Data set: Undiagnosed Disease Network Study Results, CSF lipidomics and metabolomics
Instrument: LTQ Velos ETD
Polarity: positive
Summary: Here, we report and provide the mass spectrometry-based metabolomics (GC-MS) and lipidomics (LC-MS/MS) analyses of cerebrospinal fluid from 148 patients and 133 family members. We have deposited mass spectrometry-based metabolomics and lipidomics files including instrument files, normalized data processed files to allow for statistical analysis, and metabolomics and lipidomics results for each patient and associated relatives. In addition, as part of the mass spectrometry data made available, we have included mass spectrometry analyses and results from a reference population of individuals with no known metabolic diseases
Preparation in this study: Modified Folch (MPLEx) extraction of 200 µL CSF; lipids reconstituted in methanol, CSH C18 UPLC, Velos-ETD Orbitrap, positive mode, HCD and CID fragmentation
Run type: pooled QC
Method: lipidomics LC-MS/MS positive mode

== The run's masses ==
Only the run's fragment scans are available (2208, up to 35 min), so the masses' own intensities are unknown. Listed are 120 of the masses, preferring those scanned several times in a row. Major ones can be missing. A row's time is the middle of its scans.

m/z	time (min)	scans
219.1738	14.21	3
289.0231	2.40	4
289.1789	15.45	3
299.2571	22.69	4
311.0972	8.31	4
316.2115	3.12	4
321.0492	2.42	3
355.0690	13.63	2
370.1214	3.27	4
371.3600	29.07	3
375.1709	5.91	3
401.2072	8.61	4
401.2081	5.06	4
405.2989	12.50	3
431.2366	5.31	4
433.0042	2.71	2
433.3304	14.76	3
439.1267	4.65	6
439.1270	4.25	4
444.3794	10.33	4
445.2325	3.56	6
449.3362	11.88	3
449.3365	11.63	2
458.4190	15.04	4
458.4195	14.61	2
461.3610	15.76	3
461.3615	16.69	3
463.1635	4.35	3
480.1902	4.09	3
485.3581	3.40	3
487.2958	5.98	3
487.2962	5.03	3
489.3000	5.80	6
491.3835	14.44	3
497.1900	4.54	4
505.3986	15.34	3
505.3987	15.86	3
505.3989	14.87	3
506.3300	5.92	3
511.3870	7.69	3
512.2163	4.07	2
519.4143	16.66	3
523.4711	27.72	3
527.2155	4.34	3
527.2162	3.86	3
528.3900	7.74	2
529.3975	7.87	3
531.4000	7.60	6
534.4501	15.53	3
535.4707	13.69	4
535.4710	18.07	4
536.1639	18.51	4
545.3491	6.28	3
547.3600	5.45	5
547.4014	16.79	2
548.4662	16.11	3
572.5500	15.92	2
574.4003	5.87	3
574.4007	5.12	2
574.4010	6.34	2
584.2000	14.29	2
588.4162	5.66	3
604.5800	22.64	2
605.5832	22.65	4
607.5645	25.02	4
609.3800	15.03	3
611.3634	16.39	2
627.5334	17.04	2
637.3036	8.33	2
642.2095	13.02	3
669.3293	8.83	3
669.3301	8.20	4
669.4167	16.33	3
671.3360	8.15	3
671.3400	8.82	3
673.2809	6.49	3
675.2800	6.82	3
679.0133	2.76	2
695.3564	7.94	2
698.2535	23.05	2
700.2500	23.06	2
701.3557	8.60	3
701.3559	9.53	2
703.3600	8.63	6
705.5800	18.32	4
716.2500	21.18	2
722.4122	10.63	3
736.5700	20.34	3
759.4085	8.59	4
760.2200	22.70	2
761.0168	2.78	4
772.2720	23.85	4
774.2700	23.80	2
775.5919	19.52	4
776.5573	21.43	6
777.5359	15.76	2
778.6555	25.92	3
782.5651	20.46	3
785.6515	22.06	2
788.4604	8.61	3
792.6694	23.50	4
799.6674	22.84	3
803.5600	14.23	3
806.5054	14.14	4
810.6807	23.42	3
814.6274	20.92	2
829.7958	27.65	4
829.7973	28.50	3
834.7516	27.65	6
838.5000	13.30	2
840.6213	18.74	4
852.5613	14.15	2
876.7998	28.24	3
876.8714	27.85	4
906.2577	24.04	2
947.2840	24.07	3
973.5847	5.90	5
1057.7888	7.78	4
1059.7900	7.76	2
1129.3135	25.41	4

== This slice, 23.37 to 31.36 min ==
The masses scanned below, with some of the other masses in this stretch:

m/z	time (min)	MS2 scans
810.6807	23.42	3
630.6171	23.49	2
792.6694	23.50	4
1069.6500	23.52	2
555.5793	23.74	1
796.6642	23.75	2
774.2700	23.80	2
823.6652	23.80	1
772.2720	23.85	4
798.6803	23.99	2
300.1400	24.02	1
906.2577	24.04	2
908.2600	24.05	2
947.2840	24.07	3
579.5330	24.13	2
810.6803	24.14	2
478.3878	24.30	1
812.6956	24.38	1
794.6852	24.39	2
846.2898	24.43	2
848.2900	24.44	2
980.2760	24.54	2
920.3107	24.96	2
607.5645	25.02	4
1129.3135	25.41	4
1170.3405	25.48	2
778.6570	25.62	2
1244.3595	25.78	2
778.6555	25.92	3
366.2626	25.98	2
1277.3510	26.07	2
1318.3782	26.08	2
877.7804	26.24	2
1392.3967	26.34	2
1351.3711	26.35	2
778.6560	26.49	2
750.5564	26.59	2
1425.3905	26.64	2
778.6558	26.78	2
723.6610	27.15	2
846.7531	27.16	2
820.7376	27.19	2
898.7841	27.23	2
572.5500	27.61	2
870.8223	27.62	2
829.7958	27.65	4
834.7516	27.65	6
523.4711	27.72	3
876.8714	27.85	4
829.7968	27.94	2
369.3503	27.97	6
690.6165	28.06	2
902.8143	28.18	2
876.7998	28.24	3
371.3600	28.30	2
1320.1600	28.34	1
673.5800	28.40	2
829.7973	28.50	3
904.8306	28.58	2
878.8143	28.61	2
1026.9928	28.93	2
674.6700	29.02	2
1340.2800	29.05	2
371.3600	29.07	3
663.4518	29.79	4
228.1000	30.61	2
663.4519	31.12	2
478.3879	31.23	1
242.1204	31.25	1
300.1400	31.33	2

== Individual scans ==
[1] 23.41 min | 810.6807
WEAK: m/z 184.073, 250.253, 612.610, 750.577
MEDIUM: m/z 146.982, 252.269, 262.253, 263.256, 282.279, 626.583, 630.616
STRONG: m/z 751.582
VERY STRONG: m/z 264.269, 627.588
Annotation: HexCer 18:1;O2/24:1, C48H91NO8, [M+H]+; hexosylceramide by its class-specific fragments.
Annotated peaks: m/z 250.253 C17H32N+; m/z 252.269 C17H34N+; m/z 262.253 C18H32N+; m/z 264.269 C18H34N+; m/z 282.279 C18H36NO+; m/z 612.610 C42H78NO+; m/z 630.616 C42H80NO2+

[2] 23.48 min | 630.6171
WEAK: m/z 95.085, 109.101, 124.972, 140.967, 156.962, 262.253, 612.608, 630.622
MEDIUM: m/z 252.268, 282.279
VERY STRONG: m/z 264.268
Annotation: The ion is C42H80NO2+. Estimated probability 1.00. Class: Sphingolipids.
Annotated peaks: m/z 252.268 C17H34N+; m/z 264.268 C18H34N+; m/z 282.279 C18H36NO+; m/z 612.608 C42H78NO+; m/z 630.622 precursor

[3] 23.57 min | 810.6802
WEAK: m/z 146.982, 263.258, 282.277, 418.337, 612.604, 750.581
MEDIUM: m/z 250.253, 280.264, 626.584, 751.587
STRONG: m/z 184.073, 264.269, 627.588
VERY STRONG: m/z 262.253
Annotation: hexosylceramide; HexCer 42:2;O2; C48H91NO8; [M+H]+.
Annotated peaks: m/z 250.253 C17H32N+; m/z 262.253 C18H32N+; m/z 264.269 C18H34N+; m/z 280.264 C18H34NO+

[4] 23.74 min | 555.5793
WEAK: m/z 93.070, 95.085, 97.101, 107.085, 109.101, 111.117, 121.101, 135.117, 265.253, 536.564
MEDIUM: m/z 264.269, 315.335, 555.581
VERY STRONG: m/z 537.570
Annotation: Best formula C35H74N2O2 as [M+H]+; not identified further.
Annotated peaks: m/z 121.101 C9H13+; m/z 264.269 C18H34N+; m/z 315.335 C19H43N2O+; m/z 537.570 C35H73N2O+; m/z 555.581 precursor

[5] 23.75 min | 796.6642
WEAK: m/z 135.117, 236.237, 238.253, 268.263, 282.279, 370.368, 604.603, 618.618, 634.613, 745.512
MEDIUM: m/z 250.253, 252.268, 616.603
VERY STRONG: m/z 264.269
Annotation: hexosylceramide; HexCer 18:1;O2/23:1; C47H89NO8; [M+H]+.
Annotated peaks: m/z 236.237 C16H30N+; m/z 238.253 C16H32N+; m/z 250.253 C17H32N+; m/z 252.268 C17H34N+; m/z 264.269 C18H34N+; m/z 282.279 C18H36NO+; m/z 604.603 C40H78NO2+; m/z 616.603 C41H78NO2+; m/z 618.618 C41H80NO2+; m/z 634.613 C41H80NO3+

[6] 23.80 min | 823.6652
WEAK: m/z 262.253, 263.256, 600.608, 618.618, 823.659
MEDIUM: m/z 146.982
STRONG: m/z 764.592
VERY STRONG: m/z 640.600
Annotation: Ion C46H93N2NaO6P+, likely [M+Na]+ of C46H93N2O6P; structure open. Estimated probability 0.92. Class: Sphingolipids.
Annotated peaks: m/z 146.982 C2H5NaO4P+; m/z 764.592 C43H84NNaO6P+; m/z 823.659 precursor

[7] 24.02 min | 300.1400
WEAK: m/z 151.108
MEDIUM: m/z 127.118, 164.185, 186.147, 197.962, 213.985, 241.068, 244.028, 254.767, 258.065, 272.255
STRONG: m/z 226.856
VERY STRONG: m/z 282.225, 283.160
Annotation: Neutral losses: C3H9N to 241.068. Small ions: 151.108 C5H15N2O3+.

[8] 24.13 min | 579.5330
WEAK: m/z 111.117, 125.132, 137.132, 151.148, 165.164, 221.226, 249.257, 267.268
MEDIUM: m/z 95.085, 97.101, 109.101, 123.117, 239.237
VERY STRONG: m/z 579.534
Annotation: The ion is C37H71O4+. Estimated probability 1.00. Class: Glycerolipids.
Annotated peaks: m/z 95.085 C7H11+; m/z 97.101 C7H13+; m/z 109.101 C8H13+; m/z 111.117 C8H15+; m/z 123.117 C9H15+; m/z 125.132 C9H17+; m/z 137.132 C10H17+; m/z 151.148 C11H19+; m/z 165.164 C12H21+; m/z 221.226 C16H29+; m/z 239.237 C16H31O+; m/z 249.257 C18H33+; m/z 267.268 C18H35O+; m/z 579.534 precursor

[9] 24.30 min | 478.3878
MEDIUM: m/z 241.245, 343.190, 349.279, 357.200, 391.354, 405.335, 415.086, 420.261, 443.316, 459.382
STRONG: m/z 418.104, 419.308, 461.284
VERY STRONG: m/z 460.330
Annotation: Tentative composition C29H52NO4+. Some main peaks are unassigned, so the spectrum may be mixed.

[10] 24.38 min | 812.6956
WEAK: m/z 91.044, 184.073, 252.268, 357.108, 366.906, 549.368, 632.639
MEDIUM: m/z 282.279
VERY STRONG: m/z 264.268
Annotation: HexCer 18:1;O2/24:0, C48H93NO8, [M+H]+; hexosylceramide by its class-specific fragments.
Annotated peaks: m/z 252.268 C17H34N+; m/z 264.268 C18H34N+; m/z 282.279 C18H36NO+

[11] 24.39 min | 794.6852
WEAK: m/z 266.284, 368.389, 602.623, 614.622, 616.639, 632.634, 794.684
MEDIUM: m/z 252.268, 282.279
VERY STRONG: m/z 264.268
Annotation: Ion C48H92NO7+, likely [M+H-H2O]+ of C48H93NO8; structure open. Estimated probability 0.99. Class: Sphingolipids.
Annotated peaks: m/z 252.268 C17H34N+; m/z 264.268 C18H34N+; m/z 282.279 C18H36NO+; m/z 616.639 C42H82NO+; m/z 794.684 precursor

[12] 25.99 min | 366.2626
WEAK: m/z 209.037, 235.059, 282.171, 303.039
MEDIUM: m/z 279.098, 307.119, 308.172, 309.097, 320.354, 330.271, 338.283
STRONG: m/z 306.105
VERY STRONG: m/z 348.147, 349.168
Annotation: Tentative composition C21H36NO4+. Some main peaks are unassigned, so the spectrum may be mixed.

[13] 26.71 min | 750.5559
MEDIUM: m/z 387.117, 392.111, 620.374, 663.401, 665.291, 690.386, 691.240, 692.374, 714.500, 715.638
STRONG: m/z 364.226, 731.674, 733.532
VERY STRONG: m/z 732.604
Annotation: Neutral losses: NH3 to 733.532.

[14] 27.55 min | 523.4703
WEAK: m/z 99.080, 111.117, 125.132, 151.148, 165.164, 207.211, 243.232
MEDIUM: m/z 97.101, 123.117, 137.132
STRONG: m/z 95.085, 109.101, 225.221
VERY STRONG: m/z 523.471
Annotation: The ion is C33H63O4+. Estimated probability 0.96. Class: Glycerolipids.
Annotated peaks: m/z 95.085 C7H11+; m/z 97.101 C7H13+; m/z 109.101 C8H13+; m/z 111.117 C8H15+; m/z 123.117 C9H15+; m/z 125.132 C9H17+; m/z 137.132 C10H17+; m/z 151.148 C11H19+; m/z 165.164 C12H21+; m/z 207.211 C15H27+; m/z 225.221 C15H29O+; m/z 523.471 precursor

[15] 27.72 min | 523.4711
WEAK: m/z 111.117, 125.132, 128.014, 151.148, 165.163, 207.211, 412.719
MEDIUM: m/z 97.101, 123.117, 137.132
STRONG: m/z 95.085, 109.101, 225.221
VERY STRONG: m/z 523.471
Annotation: The ion is C33H63O4+. Estimated probability 0.96. Class: Glycerolipids.
Annotated peaks: m/z 95.085 C7H11+; m/z 97.101 C7H13+; m/z 109.101 C8H13+; m/z 111.117 C8H15+; m/z 123.117 C9H15+; m/z 125.132 C9H17+; m/z 137.132 C10H17+; m/z 151.148 C11H19+; m/z 207.211 C15H27+; m/z 225.221 C15H29O+; m/z 523.471 precursor

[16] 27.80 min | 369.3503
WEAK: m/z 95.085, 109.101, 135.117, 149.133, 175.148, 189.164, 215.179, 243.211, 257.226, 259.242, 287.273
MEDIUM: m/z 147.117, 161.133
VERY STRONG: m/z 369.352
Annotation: The ion is C27H45+. Estimated probability 1.00. Class: Steroids and steroid derivatives.
Annotated peaks: m/z 95.085 C7H11+; m/z 109.101 C8H13+; m/z 135.117 C10H15+; m/z 147.117 C11H15+; m/z 149.133 C11H17+; m/z 161.133 C12H17+; m/z 175.148 C13H19+; m/z 189.164 C14H21+; m/z 215.179 C16H23+; m/z 243.211 C18H27+; m/z 257.226 C19H29+; m/z 259.242 C19H31+; m/z 287.273 C21H35+; m/z 369.352 precursor

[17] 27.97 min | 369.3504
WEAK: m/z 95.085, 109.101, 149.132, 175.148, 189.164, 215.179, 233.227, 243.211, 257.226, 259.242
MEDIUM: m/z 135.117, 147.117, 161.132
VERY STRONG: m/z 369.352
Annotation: The ion is C27H45+. Estimated probability 1.00. Class: Steroids and steroid derivatives.
Annotated peaks: m/z 95.085 C7H11+; m/z 109.101 C8H13+; m/z 135.117 C10H15+; m/z 147.117 C11H15+; m/z 149.132 C11H17+; m/z 161.132 C12H17+; m/z 175.148 C13H19+; m/z 189.164 C14H21+; m/z 215.179 C16H23+; m/z 233.227 C17H29+; m/z 243.211 C18H27+; m/z 257.226 C19H29+; m/z 259.242 C19H31+; m/z 369.352 precursor

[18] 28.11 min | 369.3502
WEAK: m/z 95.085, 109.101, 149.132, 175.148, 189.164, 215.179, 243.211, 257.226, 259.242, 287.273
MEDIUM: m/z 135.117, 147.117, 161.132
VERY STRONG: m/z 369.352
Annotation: The ion is C27H45+. Estimated probability 1.00. Class: Steroids and steroid derivatives.
Annotated peaks: m/z 95.085 C7H11+; m/z 109.101 C8H13+; m/z 135.117 C10H15+; m/z 147.117 C11H15+; m/z 149.132 C11H17+; m/z 161.132 C12H17+; m/z 175.148 C13H19+; m/z 189.164 C14H21+; m/z 215.179 C16H23+; m/z 243.211 C18H27+; m/z 257.226 C19H29+; m/z 259.242 C19H31+; m/z 287.273 C21H35+; m/z 369.352 precursor

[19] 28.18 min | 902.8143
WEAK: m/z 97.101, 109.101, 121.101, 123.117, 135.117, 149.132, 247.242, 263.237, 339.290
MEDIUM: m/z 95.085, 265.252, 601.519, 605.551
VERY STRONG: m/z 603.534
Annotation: Level 3: TG 54:3 | C57H104O6 | [M+NH4]+.
Annotated peaks: m/z 95.085 C7H11+; m/z 97.101 C7H13+; m/z 109.101 C8H13+; m/z 121.101 C9H13+; m/z 123.117 C9H15+; m/z 135.117 C10H15+; m/z 247.242 C18H31+; m/z 263.237 C18H31O+; m/z 265.252 C18H33O+; m/z 339.290 C21H39O3+; m/z 601.519 C39H69O4+; m/z 603.534 C39H71O4+; m/z 605.551 C39H73O4+

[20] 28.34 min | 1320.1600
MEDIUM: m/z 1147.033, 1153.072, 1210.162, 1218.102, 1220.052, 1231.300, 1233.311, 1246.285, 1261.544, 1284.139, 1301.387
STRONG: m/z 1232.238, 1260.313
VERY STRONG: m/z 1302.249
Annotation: Tentative composition C90H152NaO4+. Another ion of the same compound would help confirm this.

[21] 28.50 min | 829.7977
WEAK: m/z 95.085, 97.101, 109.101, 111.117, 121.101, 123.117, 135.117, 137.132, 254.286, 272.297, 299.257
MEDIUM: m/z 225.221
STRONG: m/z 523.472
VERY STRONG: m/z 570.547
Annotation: Small ions: 109.101 C8H13+, 95.085 C7H11+.

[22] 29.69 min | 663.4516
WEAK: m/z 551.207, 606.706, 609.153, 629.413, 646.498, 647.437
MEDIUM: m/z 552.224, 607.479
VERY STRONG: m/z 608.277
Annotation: The ion is C42H64O4P+. A better scan would help confirm this. Some main peaks are unassigned, so the spectrum may be mixed.

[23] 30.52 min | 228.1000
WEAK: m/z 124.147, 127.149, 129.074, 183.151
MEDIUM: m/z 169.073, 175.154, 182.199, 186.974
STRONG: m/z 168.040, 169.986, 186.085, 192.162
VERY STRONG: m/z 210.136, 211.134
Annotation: No annotation.

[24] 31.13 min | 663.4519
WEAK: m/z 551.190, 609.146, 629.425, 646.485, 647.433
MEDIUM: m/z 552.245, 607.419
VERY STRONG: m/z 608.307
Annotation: The ion is C42H64O4P+. A better scan would help confirm this. Some main peaks are unassigned, so the spectrum may be mixed.

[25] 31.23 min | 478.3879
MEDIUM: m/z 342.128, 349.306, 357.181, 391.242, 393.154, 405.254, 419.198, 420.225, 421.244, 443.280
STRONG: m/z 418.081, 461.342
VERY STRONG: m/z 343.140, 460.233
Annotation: Tentative composition C29H52NO4+. Some main peaks are unassigned, so the spectrum may be mixed.

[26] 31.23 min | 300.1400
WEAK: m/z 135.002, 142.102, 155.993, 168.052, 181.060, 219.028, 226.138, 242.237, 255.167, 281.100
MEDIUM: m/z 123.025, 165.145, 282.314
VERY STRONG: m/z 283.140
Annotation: Formula candidates: C18H22NOS+, score 0.08.

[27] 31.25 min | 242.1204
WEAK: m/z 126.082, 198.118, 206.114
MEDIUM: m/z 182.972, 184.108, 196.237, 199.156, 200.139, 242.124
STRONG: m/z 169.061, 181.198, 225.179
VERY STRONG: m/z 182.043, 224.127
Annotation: Tentative composition C12H20NO2S+. A better scan would help confirm this. Some main peaks are unassigned, so the spectrum may be mixed.

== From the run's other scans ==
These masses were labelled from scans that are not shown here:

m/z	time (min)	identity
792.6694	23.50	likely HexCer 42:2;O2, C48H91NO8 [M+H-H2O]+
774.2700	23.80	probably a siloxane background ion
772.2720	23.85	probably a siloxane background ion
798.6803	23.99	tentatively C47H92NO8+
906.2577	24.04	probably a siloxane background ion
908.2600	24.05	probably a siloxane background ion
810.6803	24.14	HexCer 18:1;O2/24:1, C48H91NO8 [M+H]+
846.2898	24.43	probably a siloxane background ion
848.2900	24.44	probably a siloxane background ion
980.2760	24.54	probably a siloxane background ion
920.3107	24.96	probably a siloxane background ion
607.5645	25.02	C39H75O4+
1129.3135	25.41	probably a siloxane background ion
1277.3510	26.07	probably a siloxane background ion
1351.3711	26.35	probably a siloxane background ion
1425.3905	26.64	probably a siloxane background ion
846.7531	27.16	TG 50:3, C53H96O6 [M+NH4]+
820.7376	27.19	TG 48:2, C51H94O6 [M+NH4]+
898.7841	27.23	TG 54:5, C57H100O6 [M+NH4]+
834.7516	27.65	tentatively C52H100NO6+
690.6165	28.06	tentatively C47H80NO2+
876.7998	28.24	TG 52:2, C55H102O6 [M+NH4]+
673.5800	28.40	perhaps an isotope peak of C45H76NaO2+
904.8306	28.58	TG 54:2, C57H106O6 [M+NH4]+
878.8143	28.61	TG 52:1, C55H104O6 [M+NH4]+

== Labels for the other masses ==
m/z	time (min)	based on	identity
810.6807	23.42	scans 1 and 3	HexCer 18:1;O2/24:1, C48H91NO8 [M+H]+
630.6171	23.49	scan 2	C42H80NO2+
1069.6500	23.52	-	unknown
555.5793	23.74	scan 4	probably C35H74N2O2 [M+H]+
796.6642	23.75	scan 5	HexCer 18:1;O2/23:1, C47H89NO8 [M+H]+
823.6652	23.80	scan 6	probably C46H93N2O6P [M+Na]+
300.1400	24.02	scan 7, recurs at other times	unknown (perhaps background, or a peak's tail)
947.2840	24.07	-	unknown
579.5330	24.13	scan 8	C37H71O4+
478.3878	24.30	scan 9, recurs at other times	tentatively C29H52NO4+ (the spectrum may be mixed) (perhaps background, or a peak's tail)
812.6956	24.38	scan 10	HexCer 18:1;O2/24:0, C48H93NO8 [M+H]+
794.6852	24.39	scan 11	probably C48H93NO8 [M+H-H2O]+
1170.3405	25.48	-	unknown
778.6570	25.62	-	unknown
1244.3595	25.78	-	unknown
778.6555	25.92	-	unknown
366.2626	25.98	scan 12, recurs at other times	tentatively C21H36NO4+ (the spectrum may be mixed) (perhaps background, or a peak's tail)
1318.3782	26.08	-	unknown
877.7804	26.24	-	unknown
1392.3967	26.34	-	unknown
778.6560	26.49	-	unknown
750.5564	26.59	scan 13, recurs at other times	unknown (perhaps background, or a peak's tail)
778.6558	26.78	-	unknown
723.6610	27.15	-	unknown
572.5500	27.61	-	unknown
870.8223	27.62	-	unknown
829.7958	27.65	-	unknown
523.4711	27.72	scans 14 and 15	C33H63O4+
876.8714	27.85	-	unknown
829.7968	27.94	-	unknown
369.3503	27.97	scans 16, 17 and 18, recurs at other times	C27H45+ (perhaps background, or a peak's tail)
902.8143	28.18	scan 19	TG 54:3, C57H104O6 [M+NH4]+
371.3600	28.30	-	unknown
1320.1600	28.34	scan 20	tentatively C90H152NaO4+
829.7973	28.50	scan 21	unknown
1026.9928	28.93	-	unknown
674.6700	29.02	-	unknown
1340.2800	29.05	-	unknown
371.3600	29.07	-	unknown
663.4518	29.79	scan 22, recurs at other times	probably C42H64O4P+ (the spectrum may be mixed) (perhaps background, or a peak's tail)
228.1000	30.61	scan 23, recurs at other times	unknown (perhaps background, or a peak's tail)
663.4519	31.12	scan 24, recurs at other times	probably C42H64O4P+ (the spectrum may be mixed) (perhaps background, or a peak's tail)
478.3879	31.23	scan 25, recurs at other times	tentatively C29H52NO4+ (the spectrum may be mixed) (perhaps background, or a peak's tail)
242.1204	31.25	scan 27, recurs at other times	tentatively C12H20NO2S+ (the spectrum may be mixed) (perhaps background, or a peak's tail)
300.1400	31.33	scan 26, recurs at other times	unknown (perhaps background, or a peak's tail)